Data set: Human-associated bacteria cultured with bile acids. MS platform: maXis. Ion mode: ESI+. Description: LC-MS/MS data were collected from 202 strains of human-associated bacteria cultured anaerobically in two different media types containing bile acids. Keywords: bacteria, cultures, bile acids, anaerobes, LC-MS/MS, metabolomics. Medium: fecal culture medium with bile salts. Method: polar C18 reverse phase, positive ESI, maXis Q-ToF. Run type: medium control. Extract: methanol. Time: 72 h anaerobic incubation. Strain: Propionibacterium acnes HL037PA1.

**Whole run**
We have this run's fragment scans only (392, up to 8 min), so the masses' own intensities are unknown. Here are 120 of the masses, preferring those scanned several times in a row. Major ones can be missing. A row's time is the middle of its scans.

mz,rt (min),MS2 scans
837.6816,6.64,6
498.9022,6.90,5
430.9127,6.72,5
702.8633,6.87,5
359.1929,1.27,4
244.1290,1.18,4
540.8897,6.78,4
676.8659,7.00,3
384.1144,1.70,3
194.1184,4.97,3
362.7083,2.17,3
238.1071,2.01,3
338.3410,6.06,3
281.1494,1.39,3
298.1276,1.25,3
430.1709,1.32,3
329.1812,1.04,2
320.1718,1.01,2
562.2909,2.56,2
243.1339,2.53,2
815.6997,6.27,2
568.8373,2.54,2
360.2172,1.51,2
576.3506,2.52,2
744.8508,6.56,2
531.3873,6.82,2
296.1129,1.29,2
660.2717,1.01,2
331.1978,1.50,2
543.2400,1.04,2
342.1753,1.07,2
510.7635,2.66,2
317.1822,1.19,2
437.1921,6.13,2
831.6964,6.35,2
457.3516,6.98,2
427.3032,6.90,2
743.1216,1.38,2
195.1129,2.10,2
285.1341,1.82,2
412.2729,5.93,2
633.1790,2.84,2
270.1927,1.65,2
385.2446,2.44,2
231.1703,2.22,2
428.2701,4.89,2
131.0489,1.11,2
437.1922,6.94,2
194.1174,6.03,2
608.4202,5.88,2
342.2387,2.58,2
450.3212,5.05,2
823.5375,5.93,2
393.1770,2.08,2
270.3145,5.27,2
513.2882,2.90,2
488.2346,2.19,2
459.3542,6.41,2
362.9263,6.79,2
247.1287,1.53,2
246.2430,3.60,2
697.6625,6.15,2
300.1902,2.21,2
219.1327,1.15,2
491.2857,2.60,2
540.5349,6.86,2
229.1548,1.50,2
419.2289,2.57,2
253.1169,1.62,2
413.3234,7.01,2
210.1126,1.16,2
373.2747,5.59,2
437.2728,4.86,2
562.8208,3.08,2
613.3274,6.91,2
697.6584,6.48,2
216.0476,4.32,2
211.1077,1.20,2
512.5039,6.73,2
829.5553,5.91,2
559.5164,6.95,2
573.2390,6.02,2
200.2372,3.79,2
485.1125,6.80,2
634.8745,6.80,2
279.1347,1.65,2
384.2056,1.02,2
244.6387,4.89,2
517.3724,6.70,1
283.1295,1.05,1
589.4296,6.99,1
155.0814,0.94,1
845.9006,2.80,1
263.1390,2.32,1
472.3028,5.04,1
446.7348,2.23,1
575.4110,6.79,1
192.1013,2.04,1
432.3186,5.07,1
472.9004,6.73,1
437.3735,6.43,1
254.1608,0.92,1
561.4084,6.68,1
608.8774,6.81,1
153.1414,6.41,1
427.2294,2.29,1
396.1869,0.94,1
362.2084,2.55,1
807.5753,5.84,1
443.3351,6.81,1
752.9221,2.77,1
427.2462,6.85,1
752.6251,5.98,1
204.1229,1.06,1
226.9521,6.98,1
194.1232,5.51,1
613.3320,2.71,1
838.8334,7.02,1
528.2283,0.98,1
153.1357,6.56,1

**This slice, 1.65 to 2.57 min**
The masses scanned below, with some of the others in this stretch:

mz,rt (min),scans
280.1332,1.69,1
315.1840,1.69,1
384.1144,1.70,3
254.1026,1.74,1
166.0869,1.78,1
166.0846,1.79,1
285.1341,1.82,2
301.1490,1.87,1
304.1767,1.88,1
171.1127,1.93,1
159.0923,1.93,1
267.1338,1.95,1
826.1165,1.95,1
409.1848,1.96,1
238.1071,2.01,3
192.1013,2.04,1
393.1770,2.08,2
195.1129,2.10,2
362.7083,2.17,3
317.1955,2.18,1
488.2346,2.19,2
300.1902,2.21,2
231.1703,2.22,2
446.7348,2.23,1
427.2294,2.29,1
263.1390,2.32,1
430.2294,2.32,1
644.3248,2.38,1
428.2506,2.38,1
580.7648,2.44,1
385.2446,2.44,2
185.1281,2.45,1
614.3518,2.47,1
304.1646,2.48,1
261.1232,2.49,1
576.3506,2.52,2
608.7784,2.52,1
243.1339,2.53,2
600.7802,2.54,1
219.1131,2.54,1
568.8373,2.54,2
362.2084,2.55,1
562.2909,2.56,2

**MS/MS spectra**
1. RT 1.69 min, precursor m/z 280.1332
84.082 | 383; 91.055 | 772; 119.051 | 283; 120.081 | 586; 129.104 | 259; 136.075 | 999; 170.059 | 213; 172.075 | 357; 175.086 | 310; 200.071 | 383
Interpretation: Ion formula probably C18H18NO2+.

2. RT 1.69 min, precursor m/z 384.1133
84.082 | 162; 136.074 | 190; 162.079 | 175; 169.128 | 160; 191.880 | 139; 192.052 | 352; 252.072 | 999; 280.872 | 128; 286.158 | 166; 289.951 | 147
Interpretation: Tentatively S-N6-succinyladenosine, O=C(O)CC(Nc1ncnc2c1ncn2C1OC(CO)C(O)C1O)C(=O)O or a related isomer (C14H17N5O8, [M+H]+). (p = 0.58).
Assigned peaks: 84.082: C5H10N+ | 162.079: C9H10N2O+• | 192.052: C7H6N5O2+ (loss of C7H12O6) | 252.072: C9H10N5O4+ (loss of C5H8O4)
Possible structures for C14H17N5O8 [M+H]+ (probability): S-N6-succinyladenosine, O=C(O)CC(Nc1ncnc2c1ncn2C1OC(CO)C(O)C1O)C(=O)O: 0.43 | not listed: 0.57

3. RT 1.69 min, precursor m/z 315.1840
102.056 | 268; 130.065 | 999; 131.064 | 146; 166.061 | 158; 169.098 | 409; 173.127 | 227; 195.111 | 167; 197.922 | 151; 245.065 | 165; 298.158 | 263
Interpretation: Mass differences fit NH3 to 298.158. Fragments with one fitting formula: 130.065 C9H8N+. Tentative formulas, best first: C14H27N4O2S+, score 0.38.

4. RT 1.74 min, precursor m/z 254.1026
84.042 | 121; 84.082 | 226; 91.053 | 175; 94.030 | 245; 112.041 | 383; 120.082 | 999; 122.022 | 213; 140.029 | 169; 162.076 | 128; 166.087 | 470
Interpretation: Ion formula probably C12H16NO5+. (p = 0.59).
Assigned peaks: 84.082: C5H10N+ (loss of C7H6O5) | 91.053: C7H7+ (loss of C5H9NO5) | 120.082: C8H10N+ (loss of C4H6O5) | 162.076: C6H12NO4+ (loss of C6H4O) | 166.087: C9H12NO2+ (loss of C3H4O3)

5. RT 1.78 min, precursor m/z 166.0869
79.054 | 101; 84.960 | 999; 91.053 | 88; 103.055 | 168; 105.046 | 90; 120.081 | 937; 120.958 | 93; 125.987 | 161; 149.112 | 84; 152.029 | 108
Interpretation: Composition C9H12NO2+; not identified further. A better scan would help confirm this. Much of the strong signal is not assigned to this ion.

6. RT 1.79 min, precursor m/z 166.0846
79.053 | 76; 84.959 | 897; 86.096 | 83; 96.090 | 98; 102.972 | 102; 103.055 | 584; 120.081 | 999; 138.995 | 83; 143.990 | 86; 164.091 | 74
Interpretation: Fragments with one fitting formula: 86.096 C5H12N+, 79.053 C6H7+.

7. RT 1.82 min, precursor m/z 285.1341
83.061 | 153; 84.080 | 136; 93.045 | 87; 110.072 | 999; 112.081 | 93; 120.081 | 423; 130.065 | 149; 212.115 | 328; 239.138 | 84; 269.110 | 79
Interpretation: Ion formula probably C15H17N4O2+. (p = 0.58).
Assigned peaks: 83.061: C4H7N2+ | 84.080: C5H10N+ | 93.045: C5H5N2+ (loss of C10H12N2O2) | 110.072: C5H8N3+ (loss of C10H9NO2) | 120.081: C8H10N+ (loss of C7H7N3O2) | 130.065: C9H8N+ (loss of C6H9N3O2)
Possible structures for C15H16N4O2 [M+H]+ (probability): CYCLO(-HIS-PHE), O=C1NC(Cc2cnc[nH]2)C(=O)NC1Cc1ccccc1: 0.38 | not listed: 0.62

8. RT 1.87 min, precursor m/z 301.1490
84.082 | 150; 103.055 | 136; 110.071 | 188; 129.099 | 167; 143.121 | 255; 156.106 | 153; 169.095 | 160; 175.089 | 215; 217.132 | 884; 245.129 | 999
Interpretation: Ion formula probably C12H21N4O5+. May be an in-source fragment.

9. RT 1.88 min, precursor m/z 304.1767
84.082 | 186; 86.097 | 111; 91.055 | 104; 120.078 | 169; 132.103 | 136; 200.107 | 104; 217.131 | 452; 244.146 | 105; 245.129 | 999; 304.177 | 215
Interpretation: Ion C15H22N5O2+, likely [M+H]+ of C15H21N5O2; structure open. A better scan would help confirm this. (p = 0.72).
Assigned peaks: 91.055: C7H7+ | 200.107: C13H14NO+ (loss of C2H8N4O) | 245.129: C14H17N2O2+ (loss of CH5N3) | 304.177: C15H22N5O2+ (precursor)
Possible structures for C15H21N5O2 [M+H]+ (probability): N=C(N)NCCCC1NC(=O)C(Cc2ccccc2)NC1=O: 0.18 | not listed: 0.82

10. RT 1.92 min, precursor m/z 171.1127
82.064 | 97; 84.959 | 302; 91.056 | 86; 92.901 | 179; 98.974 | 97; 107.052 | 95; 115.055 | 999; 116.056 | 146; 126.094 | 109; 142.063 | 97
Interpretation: Ion formula probably C8H15N2O2+. Much of the strong signal is not assigned to this ion.

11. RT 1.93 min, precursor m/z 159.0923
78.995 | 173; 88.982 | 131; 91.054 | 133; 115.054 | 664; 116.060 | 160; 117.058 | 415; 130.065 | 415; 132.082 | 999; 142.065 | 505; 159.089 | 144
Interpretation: Composition C10H11N2+; not identified further. (p = 0.99).
Assigned peaks: 91.054: C7H7+ (loss of C3H4N2) | 115.054: C9H7+ (loss of CH4N2) | 117.058: C8H7N+• | 130.065: C9H8N+ (loss of CH3N) | 142.065: C10H8N+ (loss of NH3)

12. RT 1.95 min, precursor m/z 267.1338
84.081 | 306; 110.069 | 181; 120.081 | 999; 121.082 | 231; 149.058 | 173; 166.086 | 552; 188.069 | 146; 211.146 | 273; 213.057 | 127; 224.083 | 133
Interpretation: Ion C13H19N2O4+, likely [M+H]+ of C13H18N2O4; structure open. (p = 0.72).
Assigned peaks: 84.081: C5H10N+ (loss of C8H9NO4) | 120.081: C8H10N+ (loss of C5H9NO4) | 166.086: C9H12NO2+ (loss of C4H7NO2)

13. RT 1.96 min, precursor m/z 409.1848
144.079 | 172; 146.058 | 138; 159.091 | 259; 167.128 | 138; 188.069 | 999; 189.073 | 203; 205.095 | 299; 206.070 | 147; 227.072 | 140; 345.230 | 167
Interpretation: Composition C22H25N4O4+; not identified further. A better scan would help confirm this. (p = 0.92).
Assigned peaks: 159.091: C10H11N2+ | 188.069: C9H8N4O+• | 206.070: C10H10N2O3+• | 227.072: C17H9N+•
Possible structures (probability): Tryptophan, NC(Cc1c[nH]c2ccccc12)C(=O)O as [2M+H]+: 0.22 | NCC(=O)NC(Cc1ccccc1)C(=O)NC(Cc1c[nH]c2ccccc12)C(=O)O as [M+H]+: 0.08 | NC(Cc1ccccc1)C(=O)NCC(=O)NC(Cc1c[nH]c2ccccc12)C(=O)O as [M+H]+: 0.03 | not listed: 0.67

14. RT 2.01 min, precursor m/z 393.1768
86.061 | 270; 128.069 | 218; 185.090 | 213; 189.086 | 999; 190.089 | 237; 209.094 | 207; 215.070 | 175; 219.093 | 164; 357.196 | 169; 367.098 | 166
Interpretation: Ion formula probably C21H26N2NaO4+. A better scan would help confirm this.

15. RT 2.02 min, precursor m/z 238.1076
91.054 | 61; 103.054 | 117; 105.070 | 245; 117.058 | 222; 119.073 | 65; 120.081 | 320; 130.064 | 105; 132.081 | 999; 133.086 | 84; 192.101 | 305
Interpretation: Tentatively 2-[(2-methoxyacetyl)amino]-3-phenylpropanoic acid, COCC(=O)NC(Cc1ccccc1)C(=O)O or a related isomer (C12H15NO4, [M+H]+). (p = 0.51). Class: Carboxylic acids and derivatives.
Assigned peaks: 91.054: C7H7+ (loss of C5H9NO4) | 103.054: C8H7+ (loss of C4H9NO4) | 105.070: C8H9+ (loss of C4H7NO4) | 120.081: C8H10N+ (loss of C4H6O4) | 130.064: C9H8N+ (loss of C3H8O4) | 132.081: C9H10N+ (loss of C3H6O4) | 192.101: C11H14NO2+ (loss of CH2O2)
Possible structures for C12H15NO4 [M+H]+ (probability): 2-[(2-methoxyacetyl)amino]-3-phenylpropanoic acid, COCC(=O)NC(Cc1ccccc1)C(=O)O: 0.34 | N-lactoyl-phenylalanine, CC(O)C(=O)NC(Cc1ccccc1)C(=O)O: 0.05 | not listed: 0.61

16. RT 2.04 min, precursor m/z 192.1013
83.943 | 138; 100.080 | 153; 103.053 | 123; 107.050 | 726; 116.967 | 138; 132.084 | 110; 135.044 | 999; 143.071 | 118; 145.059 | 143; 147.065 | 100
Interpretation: Ion formula probably C11H14NO2+. May be an in-source fragment. (p = 0.79).
Assigned peaks: 103.053: C8H7+ (loss of C3H7NO2) | 107.050: C7H7O+ (loss of C4H7NO) | 135.044: C8H7O2+ (loss of C3H7N)

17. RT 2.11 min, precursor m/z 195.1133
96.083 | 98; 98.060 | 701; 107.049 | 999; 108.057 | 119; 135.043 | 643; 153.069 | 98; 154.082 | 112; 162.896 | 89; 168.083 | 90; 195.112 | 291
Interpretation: Composition C10H15N2O2+; not identified further. A better scan would help confirm this. (p = 0.97).
Assigned peaks: 98.060: C5H8NO+ (loss of C5H7NO) | 107.049: C7H7O+ (loss of C3H8N2O) | 108.057: C7H8O+• | 135.043: C8H7O2+ (loss of C2H8N2) | 195.112: C10H15N2O2+ (precursor)

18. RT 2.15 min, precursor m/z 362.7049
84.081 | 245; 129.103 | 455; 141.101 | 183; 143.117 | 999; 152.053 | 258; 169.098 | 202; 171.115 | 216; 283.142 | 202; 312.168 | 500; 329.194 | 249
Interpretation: Fragments with one fitting formula: 84.081 C5H10N+.

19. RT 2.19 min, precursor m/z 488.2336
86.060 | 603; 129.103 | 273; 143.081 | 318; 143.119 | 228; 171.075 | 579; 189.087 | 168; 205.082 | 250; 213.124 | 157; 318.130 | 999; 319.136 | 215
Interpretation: Ion formula probably C24H34N5O4S+. (p = 0.58).
Assigned peaks: 86.060: C4H8NO+ | 129.103: C6H13N2O+ | 143.081: C6H11N2O2+ | 171.075: C5H9N5O2+• | 189.087: C7H13N2O4+ | 213.124: C10H17N2O3+ | 318.130: C21H20NS+
Possible structures for C24H33N5O4S [M+H]+ (probability): Cc1ncsc1-c1ccc(CNC(=O)C2CC(O)CN2C(=O)C(NC(=O)CN)C(C)(C)C)cc1: 0.31 | not listed: 0.69

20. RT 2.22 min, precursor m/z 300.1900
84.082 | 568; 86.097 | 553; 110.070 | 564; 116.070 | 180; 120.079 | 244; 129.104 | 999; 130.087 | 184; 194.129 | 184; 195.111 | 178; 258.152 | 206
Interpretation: Ion formula probably C14H26N3O4+. A better scan would help confirm this.

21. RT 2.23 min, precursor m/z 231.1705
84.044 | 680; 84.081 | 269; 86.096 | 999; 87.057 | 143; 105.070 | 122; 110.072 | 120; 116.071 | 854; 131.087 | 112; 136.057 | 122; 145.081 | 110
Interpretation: Ion formula probably C11H23N2O3+. (p = 0.89).
Assigned peaks: 84.044: C4H6NO+ (loss of C7H17NO2) | 84.081: C5H10N+ (loss of C6H13NO3) | 86.096: C5H12N+ (loss of C6H11NO3) | 105.070: C8H9+ | 116.071: C5H10NO2+ (loss of C6H13NO)

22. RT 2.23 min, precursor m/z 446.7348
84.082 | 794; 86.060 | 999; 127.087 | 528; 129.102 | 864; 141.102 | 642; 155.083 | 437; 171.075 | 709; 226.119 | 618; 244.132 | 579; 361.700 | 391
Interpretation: Fragments with one fitting formula: 127.087 C6H11N2O+, 86.060 C4H8NO+, 84.082 C5H10N+.

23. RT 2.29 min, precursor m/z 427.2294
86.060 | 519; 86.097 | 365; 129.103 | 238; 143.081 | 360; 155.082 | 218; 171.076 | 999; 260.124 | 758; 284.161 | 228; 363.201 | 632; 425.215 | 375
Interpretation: Fragments with one fitting formula: 171.076 C7H11N2O3+, 143.081 C6H11N2O2+, 129.103 C6H13N2O+, 86.097 C5H12N+, 86.060 C4H8NO+.

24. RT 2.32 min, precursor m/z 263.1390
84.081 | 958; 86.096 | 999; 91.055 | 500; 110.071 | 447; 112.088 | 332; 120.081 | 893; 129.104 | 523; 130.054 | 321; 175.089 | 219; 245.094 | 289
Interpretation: Ion C14H19N2O3+, likely [M+H]+ of C14H18N2O3; structure open.

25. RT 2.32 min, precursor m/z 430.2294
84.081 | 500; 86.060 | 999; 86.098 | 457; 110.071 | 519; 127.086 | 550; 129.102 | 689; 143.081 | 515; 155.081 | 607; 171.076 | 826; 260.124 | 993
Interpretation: Ion formula probably C18H32N5O7+. (p = 0.58).
Assigned peaks: 84.081: C5H10N+ | 86.060: C4H8NO+ | 110.071: C5H8N3+ | 127.086: C6H11N2O+ | 129.102: C6H13N2O+ | 143.081: C6H11N2O2+ | 155.081: C7H11N2O2+ | 171.076: C7H11N2O3+ | 260.124: C10H18N3O5+ (loss of C8H14N2O2)

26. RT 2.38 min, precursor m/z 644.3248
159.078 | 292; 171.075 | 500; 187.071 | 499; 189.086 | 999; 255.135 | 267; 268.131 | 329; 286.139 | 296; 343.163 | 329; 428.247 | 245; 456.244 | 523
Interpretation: Ion C27H46N7O11+, likely [M+H]+ of C27H45N7O11; structure open. (p = 0.76).
Assigned peaks: 171.075: C5H9N5O2+• | 187.071: C7H11N2O4+ | 189.086: C7H13N2O4+ | 268.131: C13H14N7+ | 286.139: C12H20N3O5+

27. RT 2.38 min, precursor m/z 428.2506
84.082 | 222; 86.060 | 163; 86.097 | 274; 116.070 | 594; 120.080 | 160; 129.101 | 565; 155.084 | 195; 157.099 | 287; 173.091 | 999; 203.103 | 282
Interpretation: Ion C19H34N5O6+, likely [M+H]+ of C19H33N5O6; structure open. (p = 0.77).
Assigned peaks: 86.060: C4H8NO+ | 86.097: C5H12N+ | 116.070: C5H10NO2+ | 203.103: C8H15N2O4+
Possible structures for C19H33N5O6 [M+H]+ (probability): CC(C)C(NC(=O)CN)C(=O)NC(C(=O)NCC(=O)N1CCCC1C(=O)O)C(C)C (in silico): 0.10 | not listed: 0.90

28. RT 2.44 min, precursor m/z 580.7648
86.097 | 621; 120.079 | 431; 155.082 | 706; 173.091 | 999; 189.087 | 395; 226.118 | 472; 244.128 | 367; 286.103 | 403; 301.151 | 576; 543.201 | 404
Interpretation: Fragments with one fitting formula: 86.097 C5H12N+.

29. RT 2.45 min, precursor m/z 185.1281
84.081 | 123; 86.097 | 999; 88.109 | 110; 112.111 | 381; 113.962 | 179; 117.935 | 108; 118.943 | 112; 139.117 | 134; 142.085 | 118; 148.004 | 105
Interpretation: Ion formula probably C9H17N2O2+. (p = 0.88). Class: Carboxylic acids and derivatives.
Assigned peaks: 84.081: C5H10N+ (loss of C4H7NO2) | 86.097: C5H12N+ (loss of C4H5NO2) | 112.111: C7H14N+ (loss of C2H3NO2)

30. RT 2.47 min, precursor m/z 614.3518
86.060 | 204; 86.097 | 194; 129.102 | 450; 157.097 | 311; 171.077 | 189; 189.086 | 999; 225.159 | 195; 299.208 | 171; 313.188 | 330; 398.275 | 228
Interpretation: Ion C27H48N7O9+, likely [M+H]+ of C27H47N7O9; structure open. (p = 0.88).
Assigned peaks: 86.060: C4H8NO+ | 86.097: C5H12N+ | 129.102: C6H13N2O+ | 157.097: C7H13N2O2+ | 171.077: C7H11N2O3+ | 189.086: C7H13N2O4+ | 225.159: C12H21N2O2+ | 299.208: C14H27N4O3+ | 313.188: C14H25N4O4+

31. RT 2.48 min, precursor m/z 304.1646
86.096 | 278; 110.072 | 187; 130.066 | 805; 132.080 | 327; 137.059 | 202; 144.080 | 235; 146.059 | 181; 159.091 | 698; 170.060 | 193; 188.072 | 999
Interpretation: Ion C16H22N3O3+, likely [M+H]+ of C16H21N3O3; structure open. (p = 0.94).
Assigned peaks: 86.096: C5H12N+ | 110.072: C5H8N3+ (loss of C11H14O3) | 130.066: C9H8N+ (loss of C7H14N2O3) | 132.080: C9H10N+ (loss of C7H12N2O3) | 144.080: C10H10N+ (loss of C6H12N2O3) | 146.059: C9H8NO+ (loss of C7H14N2O2) | 159.091: C10H11N2+ (loss of C6H11NO3) | 170.060: C11H8NO+ (loss of C5H14N2O2)
Possible structures for C16H21N3O3 [M+H]+ (probability): Val-trp, CC(C)C(N)C(=O)NC(Cc1c[nH]c2ccccc12)C(=O)O: 0.14 | tryptophylvaline, CC(C)C(NC(=O)C(N)Cc1c[nH]c2ccccc12)C(=O)O: 0.10 | not listed: 0.76

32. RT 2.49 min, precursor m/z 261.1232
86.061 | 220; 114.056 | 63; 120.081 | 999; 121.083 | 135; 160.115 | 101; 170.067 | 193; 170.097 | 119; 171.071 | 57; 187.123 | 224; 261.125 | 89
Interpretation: [M+H]+ of C14H16N2O3; best candidate, uncertain: cyclo(Phe-4-Hyp), O=C1C(Cc2ccccc2)N=C(O)C2CC(O)CN12. (p = 0.53).
Assigned peaks: 86.061: C4H8NO+ (loss of C10H9NO2) | 114.056: C5H8NO2+ (loss of C9H9NO) | 120.081: C8H10N+ (loss of C6H7NO3) | 170.097: C12H12N+ (loss of C2H5NO3) | 187.123: C12H15N2+ (loss of C2H2O3) | 261.125: C14H17N2O3+ (precursor)
Possible structures for C14H16N2O3 [M+H]+ (probability): cyclo(Phe-4-Hyp), O=C1C(Cc2ccccc2)N=C(O)C2CC(O)CN12: 0.53 | cyclo(-L-Phe-D-6-Hyp), O=C1C(Cc2ccccc2)N=C(O)C2(O)CCCN12: 0.12 | 3S-hydroxylcyclo(S-Pro-S-Phe), O=C1NC(Cc2ccccc2)C(=O)N2C(O)CCC12: 0.07 | O=C1NC(Cc2ccccc2)C(=O)N2CCC(O)C12: 0.04 | not listed: 0.24

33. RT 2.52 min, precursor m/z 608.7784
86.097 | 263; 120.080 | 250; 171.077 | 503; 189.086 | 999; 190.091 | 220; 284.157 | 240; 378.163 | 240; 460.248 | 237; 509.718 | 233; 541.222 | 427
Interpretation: Not annotated.

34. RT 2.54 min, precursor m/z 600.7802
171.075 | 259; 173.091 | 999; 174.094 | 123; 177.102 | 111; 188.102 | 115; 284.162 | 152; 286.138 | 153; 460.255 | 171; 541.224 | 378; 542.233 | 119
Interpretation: Fragments with one fitting formula: 173.091 C7H13N2O3+.

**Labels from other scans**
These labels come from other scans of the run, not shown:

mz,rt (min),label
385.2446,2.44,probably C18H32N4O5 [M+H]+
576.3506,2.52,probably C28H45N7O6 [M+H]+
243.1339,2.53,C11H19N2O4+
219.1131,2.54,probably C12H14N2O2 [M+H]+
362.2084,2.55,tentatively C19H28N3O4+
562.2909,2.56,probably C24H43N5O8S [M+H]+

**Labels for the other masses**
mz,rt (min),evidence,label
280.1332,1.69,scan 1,tentatively C18H18NO2+
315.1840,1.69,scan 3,unknown
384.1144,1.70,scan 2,"tentatively S-N6-succinyladenosine or an isomer, C14H17N5O8 [M+H]+"
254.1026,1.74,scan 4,tentatively C12H16NO5+
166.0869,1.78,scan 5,probably C9H12NO2+ (the spectrum may be mixed)
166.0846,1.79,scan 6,unknown
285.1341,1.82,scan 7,tentatively C15H17N4O2+
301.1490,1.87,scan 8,tentatively C12H21N4O5+
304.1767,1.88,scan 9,probably C15H21N5O2 [M+H]+
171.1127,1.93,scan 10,tentatively C8H15N2O2+ (the spectrum may be mixed)
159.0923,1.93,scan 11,C10H11N2+
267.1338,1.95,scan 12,probably C13H18N2O4 [M+H]+
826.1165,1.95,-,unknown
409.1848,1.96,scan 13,probably C22H25N4O4+
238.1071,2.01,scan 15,"tentatively 2-[(2-methoxyacetyl)amino]-3-phenylpropanoic acid or an isomer, C12H15NO4 [M+H]+"
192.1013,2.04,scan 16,tentatively C11H14NO2+
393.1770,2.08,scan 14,tentatively C21H26N2NaO4+
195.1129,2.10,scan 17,probably C10H15N2O2+
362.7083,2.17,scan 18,unknown
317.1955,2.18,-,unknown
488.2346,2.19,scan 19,tentatively C24H34N5O4S+
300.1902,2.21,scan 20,tentatively C14H26N3O4+
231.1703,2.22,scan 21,tentatively C11H23N2O3+
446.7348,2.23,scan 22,unknown
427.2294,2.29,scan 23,unknown
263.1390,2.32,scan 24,probably C14H18N2O3 [M+H]+
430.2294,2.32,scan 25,tentatively C18H32N5O7+
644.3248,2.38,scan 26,probably C27H45N7O11 [M+H]+
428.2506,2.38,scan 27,probably C19H33N5O6 [M+H]+
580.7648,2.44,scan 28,unknown
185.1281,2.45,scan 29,tentatively C9H17N2O2+
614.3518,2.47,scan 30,probably C27H47N7O9 [M+H]+
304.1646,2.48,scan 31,probably C16H21N3O3 [M+H]+
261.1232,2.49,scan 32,"tentatively cyclo(Phe-4-Hyp), C14H16N2O3 [M+H]+"
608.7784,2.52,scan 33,unknown
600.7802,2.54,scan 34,unknown
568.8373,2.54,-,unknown